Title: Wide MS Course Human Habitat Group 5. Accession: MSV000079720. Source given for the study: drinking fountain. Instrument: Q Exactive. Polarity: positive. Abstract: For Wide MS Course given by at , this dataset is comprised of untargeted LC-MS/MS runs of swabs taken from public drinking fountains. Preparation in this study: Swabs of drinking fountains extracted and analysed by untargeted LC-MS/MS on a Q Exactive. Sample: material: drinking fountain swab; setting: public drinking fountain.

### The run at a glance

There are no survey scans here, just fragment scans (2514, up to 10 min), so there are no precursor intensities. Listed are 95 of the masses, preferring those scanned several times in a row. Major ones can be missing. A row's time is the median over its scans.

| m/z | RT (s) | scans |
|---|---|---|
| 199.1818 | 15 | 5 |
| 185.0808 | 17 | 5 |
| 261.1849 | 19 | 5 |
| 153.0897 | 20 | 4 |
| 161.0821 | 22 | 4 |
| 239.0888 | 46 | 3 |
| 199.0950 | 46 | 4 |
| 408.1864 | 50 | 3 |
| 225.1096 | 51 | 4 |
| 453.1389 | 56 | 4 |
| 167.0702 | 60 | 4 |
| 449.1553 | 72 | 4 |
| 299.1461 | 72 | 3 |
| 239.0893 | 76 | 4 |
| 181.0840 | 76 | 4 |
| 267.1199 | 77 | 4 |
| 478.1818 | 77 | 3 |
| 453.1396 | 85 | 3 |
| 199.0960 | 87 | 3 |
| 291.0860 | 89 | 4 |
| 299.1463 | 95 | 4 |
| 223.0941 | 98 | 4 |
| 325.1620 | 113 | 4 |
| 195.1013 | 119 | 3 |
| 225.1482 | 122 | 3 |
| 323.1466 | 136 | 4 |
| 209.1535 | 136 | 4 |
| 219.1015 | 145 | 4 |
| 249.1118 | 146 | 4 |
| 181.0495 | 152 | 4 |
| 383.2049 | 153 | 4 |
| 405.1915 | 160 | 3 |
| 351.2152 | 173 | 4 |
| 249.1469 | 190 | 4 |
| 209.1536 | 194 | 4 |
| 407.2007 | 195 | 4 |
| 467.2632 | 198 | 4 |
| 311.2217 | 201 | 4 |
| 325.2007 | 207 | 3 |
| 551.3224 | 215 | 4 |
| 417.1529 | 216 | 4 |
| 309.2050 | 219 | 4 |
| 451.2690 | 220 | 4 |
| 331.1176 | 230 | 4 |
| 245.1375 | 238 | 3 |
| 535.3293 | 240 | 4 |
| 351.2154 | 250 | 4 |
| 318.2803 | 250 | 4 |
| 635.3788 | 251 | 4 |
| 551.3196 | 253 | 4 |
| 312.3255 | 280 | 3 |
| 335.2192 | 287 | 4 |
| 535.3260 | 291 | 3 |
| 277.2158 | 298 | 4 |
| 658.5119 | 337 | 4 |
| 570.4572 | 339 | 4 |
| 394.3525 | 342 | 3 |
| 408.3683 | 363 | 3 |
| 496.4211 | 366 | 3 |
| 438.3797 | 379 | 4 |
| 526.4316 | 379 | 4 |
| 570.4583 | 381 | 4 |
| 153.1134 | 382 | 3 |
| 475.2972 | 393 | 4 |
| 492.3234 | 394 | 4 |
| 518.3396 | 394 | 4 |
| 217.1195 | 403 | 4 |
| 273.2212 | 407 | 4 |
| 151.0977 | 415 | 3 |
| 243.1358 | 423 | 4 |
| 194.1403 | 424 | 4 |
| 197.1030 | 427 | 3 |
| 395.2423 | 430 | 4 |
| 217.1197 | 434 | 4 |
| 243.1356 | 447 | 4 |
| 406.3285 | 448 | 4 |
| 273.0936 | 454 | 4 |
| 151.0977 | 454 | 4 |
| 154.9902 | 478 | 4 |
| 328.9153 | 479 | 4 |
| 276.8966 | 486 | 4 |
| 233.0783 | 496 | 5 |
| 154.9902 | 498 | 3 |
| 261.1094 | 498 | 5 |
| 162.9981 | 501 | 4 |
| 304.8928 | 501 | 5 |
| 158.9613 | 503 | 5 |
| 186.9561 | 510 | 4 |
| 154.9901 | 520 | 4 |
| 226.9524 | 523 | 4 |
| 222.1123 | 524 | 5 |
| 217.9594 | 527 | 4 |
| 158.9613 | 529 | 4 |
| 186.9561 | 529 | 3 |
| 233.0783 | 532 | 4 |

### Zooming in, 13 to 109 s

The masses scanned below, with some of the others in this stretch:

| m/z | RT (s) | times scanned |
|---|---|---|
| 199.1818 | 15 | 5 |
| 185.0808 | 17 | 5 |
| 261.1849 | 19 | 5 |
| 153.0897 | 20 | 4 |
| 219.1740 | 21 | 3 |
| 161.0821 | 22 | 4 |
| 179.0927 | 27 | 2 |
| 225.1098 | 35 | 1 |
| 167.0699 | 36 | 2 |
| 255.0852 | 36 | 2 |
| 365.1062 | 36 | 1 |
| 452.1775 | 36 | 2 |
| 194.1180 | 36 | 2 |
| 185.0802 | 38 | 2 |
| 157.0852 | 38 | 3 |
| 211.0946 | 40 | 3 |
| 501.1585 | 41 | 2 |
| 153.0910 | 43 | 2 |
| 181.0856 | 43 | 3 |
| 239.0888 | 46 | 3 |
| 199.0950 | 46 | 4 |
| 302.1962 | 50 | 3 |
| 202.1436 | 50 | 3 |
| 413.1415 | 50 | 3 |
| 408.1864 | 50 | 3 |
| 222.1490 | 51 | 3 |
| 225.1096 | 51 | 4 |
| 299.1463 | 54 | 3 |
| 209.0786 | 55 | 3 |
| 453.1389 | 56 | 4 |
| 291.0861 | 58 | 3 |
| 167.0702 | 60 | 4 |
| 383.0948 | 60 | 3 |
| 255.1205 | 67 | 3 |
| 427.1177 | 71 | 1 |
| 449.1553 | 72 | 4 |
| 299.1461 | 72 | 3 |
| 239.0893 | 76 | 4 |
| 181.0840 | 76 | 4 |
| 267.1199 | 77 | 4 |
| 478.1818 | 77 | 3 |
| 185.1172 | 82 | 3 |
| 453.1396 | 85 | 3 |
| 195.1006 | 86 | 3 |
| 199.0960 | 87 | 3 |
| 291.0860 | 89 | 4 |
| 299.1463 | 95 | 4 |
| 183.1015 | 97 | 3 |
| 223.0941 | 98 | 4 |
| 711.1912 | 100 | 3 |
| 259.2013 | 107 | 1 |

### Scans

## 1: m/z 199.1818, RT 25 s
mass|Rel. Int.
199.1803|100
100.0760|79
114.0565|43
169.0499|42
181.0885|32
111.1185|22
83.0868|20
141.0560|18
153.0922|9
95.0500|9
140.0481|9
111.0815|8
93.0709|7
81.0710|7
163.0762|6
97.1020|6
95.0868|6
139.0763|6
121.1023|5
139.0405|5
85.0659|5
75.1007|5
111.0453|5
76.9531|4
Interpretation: Likely inorganic or metal-containing ion. This scan alone may not settle the call. (p = 0.67)

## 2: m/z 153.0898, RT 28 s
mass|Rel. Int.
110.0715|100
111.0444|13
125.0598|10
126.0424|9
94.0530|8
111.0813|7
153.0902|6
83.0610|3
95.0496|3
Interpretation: Small ions: 125.0598 C7H9O2+, 111.0444 C6H7O2+, 110.0715 C5H8N3+. Formula: undetermined. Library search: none.

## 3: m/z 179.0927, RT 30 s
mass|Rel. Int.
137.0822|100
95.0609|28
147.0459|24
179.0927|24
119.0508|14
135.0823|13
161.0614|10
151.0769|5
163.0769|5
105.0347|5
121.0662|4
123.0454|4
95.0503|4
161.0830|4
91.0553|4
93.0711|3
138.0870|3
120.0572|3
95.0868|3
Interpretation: Precursor loses C2H2O to 137.0822. Ion formula probably C8H11N4O+. This scan alone may not settle the call. (p = 0.78)

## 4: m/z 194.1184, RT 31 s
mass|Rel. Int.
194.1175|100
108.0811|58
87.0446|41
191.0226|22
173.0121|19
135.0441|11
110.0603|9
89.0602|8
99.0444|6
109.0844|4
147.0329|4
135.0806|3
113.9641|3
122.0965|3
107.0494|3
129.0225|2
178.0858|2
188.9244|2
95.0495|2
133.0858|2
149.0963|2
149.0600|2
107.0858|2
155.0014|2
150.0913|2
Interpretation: Precursor loses C3H9N to 135.0441. Small ions: 110.0603 C6H8NO+, 108.0811 C7H10N+, 99.0444 C5H7O2+, 89.0602 C4H9O2+, 87.0446 C4H7O2+. Formula: undetermined. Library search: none.

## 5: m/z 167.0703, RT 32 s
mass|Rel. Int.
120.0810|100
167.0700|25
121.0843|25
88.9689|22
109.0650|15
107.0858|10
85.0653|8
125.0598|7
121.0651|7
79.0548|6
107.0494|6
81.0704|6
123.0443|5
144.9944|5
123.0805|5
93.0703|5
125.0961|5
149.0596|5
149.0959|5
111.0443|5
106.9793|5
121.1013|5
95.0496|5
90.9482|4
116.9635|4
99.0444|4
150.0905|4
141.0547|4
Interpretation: Small ions: 125.0598 C7H9O2+, 121.0651 C8H9O+, 109.0650 C7H9O+, 107.0858 C8H11+, 85.0653 C5H9O+. Formula: undetermined. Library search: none.

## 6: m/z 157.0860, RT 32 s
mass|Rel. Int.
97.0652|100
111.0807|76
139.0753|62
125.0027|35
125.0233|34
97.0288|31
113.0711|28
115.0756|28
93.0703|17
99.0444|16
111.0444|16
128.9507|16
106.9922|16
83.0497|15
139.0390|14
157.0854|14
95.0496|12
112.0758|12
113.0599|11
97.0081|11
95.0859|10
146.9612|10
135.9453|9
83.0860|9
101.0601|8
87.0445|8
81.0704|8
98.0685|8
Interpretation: Precursor loses H2O to 139.0753, C2H2O to 115.0756, CH2O2 to 111.0807, C2H4O2 to 97.0652. Composition C8H13O3+; not identified further. This scan alone may not settle the call. (p = 0.97)

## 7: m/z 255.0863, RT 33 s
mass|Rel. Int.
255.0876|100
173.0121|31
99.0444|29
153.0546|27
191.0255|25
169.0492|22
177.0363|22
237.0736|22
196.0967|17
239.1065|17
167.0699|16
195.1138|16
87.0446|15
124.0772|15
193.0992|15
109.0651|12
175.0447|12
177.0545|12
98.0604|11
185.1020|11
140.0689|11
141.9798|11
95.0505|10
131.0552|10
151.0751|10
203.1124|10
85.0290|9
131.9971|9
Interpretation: Small ions: 153.0546 C8H9O3+, 109.0651 C7H9O+, 99.0444 C5H7O2+, 98.0604 C5H8NO+, 87.0446 C4H7O2+. Formula: undetermined. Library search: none.

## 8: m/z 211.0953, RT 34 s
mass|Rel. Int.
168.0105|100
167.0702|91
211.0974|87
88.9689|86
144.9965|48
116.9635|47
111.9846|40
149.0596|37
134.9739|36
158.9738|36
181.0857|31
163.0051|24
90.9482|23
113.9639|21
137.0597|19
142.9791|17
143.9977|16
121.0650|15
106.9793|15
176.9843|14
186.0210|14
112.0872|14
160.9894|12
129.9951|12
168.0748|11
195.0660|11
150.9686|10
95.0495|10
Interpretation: Precursor loses CH2O to 181.0857. Ion formula probably C11H15O4+. This scan alone may not settle the call. Much of the strong signal is not assigned to this ion.

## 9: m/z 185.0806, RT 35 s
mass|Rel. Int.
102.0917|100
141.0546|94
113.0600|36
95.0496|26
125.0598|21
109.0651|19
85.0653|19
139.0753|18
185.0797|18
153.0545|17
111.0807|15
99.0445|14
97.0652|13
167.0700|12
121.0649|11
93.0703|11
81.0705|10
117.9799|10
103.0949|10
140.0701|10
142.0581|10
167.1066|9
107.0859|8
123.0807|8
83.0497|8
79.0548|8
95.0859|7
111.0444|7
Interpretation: Precursor loses CH4O to 153.0545, CH2O2 to 139.0753, C2H4O2 to 125.0598, C2H2O3 to 111.0807. C9H13O4+; most likely C9H12O4 as [M+H]+. No structure assigned. (p = 0.96)

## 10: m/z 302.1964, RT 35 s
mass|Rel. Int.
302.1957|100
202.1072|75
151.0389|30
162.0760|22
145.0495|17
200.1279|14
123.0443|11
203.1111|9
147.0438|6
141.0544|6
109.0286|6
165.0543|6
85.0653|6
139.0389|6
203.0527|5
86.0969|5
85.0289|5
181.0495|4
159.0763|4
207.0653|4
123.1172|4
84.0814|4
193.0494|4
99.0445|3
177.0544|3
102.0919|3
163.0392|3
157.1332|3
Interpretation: Ion formula probably C15H28NO5+. (p = 0.56).
Chance of each structure for C15H27NO5 [M+H]+:
- CC1(C)CC(O)CC(C)(C)N1CCOC(=O)CCC(=O)O: 0.22
- CC1(C)CC(O)CC(C)(C)N1CCOC(=O)CCOC=O: 0.08
- other: 0.70

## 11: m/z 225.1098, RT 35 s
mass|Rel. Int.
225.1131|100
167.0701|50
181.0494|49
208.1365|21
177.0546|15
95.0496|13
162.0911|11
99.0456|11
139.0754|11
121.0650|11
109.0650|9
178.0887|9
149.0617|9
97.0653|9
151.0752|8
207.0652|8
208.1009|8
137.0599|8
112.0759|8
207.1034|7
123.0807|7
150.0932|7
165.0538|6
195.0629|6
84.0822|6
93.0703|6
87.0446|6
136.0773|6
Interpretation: Small ions: 97.0653 C6H9O+, 87.0446 C4H7O2+. Formula: undetermined. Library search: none.

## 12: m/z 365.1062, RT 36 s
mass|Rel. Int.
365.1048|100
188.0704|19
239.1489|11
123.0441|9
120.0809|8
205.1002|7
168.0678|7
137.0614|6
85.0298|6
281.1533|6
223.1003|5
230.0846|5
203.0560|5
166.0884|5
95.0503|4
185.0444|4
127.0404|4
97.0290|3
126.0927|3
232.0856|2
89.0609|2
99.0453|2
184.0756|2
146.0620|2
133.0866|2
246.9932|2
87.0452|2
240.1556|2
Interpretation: Precursor loses C6H12O6 to 185.0444. Small ions: 133.0866 C6H13O3+, 123.0441 C7H7O2+, 120.0809 C8H10N+, 97.0290 C5H5O2+. Formula: undetermined. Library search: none.

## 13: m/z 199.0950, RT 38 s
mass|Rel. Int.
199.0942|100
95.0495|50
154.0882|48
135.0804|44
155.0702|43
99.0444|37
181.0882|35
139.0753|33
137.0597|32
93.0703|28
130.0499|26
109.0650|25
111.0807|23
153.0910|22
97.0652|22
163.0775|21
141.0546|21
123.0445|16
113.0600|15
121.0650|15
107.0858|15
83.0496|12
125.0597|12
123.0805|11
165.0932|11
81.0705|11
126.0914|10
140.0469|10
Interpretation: Precursor loses C2H4O2 to 139.0753. Small ions: 155.0702 C8H11O3+, 130.0499 C5H8NO3+, 99.0444 C5H7O2+, 95.0495 C6H7O+, 93.0703 C7H9+. Formula: undetermined. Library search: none.

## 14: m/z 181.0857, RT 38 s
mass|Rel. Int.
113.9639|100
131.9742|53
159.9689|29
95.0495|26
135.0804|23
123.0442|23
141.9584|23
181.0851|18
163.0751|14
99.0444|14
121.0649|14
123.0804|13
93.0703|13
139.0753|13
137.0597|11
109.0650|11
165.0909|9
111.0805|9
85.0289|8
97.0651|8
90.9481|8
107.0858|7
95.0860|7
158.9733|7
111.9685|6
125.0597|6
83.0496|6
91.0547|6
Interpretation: Precursor loses H2O to 163.0751, C2H2O to 139.0753, C2H4O2 to 121.0649. Ion formula probably C10H13O3+.

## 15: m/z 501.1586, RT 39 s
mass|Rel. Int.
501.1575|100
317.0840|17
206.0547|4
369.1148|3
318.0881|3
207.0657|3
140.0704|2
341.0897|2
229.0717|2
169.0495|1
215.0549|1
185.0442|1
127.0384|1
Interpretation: [M+Na]+ of C20H30O13; a weak lead is COc1cc(OC)c(OC2OC(COC3OCC(O)(CO)C3O)C(O)C(O)C2O)c(OC)c1 or something close to it. (p = 0.51) Class: Organooxygen compounds.

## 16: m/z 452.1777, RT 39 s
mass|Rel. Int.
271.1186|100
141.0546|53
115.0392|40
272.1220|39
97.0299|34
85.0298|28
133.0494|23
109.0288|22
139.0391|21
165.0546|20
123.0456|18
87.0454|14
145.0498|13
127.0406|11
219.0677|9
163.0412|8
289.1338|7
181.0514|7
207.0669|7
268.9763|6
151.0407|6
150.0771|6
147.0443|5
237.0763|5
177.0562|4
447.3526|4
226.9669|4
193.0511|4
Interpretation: [M+NH4]+ of C18H26O12; a weak lead is COc1cc(OC2OC(COC3OCC(O)(CO)C3O)C(O)C(O)C2O)ccc1O or something close to it. (p = 0.51)

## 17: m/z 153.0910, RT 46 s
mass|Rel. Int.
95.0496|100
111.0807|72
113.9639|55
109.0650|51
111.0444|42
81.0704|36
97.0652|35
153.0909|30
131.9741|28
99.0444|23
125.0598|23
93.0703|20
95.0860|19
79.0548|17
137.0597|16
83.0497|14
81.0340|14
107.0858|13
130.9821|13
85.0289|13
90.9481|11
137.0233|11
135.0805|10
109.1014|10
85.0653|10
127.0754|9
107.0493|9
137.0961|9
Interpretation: Precursor loses C2H4 to 125.0598, C2H2O to 111.0807, C3H6 to 111.0444, C2H4O2 to 93.0703. C9H13O2+; most likely C9H12O2 as [M+H]+. No structure assigned. (p = 0.70)

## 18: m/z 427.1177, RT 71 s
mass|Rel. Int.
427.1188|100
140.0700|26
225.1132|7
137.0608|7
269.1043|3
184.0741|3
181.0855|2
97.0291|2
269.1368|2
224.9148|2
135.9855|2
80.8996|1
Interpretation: Small ions: 97.0291 C5H5O2+. Formula: undetermined. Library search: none.

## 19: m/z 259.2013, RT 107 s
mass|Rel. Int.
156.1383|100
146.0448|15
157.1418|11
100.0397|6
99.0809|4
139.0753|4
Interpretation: Ion formula probably C13H27N2O3+. (p = 0.54).
Chance of each structure for C13H26N2O3 [M+H]+:
- 2-[3-(hexanoylamino)propyl-dimethylazaniumyl]acetate, CCCCCC(=O)NCCC[N+](C)(C)CC(=O)[O-]: 0.44
- other: 0.56

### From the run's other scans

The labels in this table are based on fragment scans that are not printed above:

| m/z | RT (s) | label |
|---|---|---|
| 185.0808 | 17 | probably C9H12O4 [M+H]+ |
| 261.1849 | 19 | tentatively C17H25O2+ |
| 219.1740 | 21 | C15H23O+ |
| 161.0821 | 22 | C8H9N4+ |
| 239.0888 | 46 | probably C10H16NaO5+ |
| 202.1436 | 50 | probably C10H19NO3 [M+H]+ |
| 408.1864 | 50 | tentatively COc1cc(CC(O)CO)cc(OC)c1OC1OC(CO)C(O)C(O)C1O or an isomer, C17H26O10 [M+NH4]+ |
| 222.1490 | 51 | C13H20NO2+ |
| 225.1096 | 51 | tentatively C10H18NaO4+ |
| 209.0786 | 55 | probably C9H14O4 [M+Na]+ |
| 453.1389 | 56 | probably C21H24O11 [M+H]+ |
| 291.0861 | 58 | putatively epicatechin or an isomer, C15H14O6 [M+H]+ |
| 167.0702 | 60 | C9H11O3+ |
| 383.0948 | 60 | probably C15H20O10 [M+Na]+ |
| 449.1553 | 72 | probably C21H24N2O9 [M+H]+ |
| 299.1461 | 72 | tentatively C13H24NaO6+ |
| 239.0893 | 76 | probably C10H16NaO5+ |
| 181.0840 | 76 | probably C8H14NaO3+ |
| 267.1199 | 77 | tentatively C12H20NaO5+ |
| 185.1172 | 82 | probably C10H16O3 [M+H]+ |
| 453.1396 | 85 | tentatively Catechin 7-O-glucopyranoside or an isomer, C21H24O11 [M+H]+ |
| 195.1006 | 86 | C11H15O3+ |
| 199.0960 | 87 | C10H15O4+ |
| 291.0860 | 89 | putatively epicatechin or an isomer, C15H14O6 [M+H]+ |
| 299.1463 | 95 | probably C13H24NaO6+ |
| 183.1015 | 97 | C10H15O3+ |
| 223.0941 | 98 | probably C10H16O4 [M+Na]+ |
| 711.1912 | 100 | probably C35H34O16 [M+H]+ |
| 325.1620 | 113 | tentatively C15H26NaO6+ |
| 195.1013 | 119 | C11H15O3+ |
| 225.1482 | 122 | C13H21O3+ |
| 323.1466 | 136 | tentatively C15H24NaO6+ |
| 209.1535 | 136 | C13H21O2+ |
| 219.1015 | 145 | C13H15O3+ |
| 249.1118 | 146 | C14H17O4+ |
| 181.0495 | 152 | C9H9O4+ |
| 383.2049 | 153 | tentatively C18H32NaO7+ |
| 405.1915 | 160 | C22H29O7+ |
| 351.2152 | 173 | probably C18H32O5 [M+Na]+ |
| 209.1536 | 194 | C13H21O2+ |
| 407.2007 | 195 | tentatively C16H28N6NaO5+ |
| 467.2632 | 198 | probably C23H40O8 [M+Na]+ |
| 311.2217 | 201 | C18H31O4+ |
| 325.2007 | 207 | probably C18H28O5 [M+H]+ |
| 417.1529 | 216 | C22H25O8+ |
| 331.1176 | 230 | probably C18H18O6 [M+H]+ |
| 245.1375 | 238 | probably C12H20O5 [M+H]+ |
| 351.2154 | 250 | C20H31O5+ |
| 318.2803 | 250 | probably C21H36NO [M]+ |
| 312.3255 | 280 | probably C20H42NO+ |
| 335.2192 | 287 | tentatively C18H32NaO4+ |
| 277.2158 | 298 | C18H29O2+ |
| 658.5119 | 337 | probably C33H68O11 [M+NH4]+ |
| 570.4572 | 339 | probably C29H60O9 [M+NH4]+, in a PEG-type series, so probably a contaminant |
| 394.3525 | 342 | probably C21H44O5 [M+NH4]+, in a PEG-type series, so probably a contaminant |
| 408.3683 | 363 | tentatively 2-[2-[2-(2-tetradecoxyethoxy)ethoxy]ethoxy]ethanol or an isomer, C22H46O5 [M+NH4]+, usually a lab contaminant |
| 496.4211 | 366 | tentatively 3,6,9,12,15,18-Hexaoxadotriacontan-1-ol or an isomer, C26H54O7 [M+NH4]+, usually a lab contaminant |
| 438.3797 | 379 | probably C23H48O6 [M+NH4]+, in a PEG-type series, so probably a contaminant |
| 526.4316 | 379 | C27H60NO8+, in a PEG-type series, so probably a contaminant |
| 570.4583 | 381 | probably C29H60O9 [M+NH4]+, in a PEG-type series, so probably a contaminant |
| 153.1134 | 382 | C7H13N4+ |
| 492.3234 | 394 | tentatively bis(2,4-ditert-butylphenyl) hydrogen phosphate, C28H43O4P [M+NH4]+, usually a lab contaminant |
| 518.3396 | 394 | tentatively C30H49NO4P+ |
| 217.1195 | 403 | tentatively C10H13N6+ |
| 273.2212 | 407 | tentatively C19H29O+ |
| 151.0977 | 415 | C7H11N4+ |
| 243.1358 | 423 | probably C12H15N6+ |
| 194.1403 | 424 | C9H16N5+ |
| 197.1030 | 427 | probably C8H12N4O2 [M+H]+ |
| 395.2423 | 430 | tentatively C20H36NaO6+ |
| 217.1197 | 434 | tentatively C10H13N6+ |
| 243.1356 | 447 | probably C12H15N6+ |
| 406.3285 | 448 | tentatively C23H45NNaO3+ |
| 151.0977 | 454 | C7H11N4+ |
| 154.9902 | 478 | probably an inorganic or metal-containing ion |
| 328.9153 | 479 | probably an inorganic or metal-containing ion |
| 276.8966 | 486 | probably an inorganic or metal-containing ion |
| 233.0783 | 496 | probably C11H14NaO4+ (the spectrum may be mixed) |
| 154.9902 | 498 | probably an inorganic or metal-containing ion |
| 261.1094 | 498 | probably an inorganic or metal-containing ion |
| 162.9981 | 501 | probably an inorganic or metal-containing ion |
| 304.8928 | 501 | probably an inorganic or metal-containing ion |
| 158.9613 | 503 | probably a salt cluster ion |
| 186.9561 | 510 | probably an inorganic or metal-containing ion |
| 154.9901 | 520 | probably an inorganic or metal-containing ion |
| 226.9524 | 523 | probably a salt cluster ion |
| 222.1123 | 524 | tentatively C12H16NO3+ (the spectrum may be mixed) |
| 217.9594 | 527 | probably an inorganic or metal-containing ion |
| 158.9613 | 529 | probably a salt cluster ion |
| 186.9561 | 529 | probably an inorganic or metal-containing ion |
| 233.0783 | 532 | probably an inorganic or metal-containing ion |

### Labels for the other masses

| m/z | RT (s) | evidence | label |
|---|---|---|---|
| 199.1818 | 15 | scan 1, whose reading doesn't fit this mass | unknown |
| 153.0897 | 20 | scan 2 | unknown |
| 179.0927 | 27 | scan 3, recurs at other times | tentatively C8H11N4O+ (perhaps background, or a peak's tail) |
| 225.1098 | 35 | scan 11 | unknown |
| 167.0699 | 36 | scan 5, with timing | probably [M+H-H2O]+ of the molecule that gives 185.0802 (C9H12O4) |
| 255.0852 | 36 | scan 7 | unknown |
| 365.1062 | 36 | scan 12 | unknown |
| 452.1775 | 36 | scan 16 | tentatively COc1cc(OC2OC(COC3OCC(O)(CO)C3O)C(O)C(O)C2O)ccc1O or an isomer, C18H26O12 [M+NH4]+ |
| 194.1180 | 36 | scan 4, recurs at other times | unknown (perhaps background, or a peak's tail) |
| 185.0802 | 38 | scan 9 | probably C9H12O4 [M+H]+ |
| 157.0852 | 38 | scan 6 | probably C8H13O3+ |
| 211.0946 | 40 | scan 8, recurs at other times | tentatively C11H15O4+ (the spectrum may be mixed) (perhaps background, or a peak's tail) |
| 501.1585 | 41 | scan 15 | tentatively COc1cc(OC)c(OC2OC(COC3OCC(O)(CO)C3O)C(O)C(O)C2O)c(OC)c1 or an isomer, C20H30O13 [M+Na]+ |
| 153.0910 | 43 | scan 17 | probably C9H12O2 [M+H]+ |
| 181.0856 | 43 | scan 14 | tentatively C10H13O3+ |
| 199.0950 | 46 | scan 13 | unknown |
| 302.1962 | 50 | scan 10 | tentatively C15H28NO5+ |
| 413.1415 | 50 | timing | probably [M+Na]+ of the molecule that gives 408.1864 (tentatively COc1cc(CC(O)CO)cc(OC)c1OC1OC(CO)C(O)C(O)C1O or an isomer) |
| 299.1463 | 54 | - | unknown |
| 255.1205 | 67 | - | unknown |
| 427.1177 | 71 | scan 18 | unknown |
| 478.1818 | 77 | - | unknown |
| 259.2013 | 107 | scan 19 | tentatively C13H27N2O3+ |
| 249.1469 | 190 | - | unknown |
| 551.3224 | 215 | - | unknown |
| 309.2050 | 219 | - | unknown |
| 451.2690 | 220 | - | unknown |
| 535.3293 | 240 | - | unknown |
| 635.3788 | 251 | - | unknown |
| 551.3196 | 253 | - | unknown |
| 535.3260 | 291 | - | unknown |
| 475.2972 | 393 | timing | probably [M+H]+ of the molecule that gives 492.3234 (C28H43O4P), usually a lab contaminant |
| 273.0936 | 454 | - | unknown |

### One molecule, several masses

- At 38 s, 2 masses probably come from one molecule, C9H12O4: 185.0802 [M+H]+ and 167.0699 [M+H-H2O]+.
- At 50 s, 2 masses probably come from one molecule, tentatively COc1cc(CC(O)CO)cc(OC)c1OC1OC(CO)C(O)C(O)C1O or an isomer (C17H26O10): 408.1864 [M+NH4]+ and 413.1415 [M+Na]+.
- At 394 s, 2 masses probably come from one molecule, tentatively bis(2,4-ditert-butylphenyl) hydrogen phosphate (C28H43O4P), usually a lab contaminant: 492.3234 [M+NH4]+ and 475.2972 [M+H]+.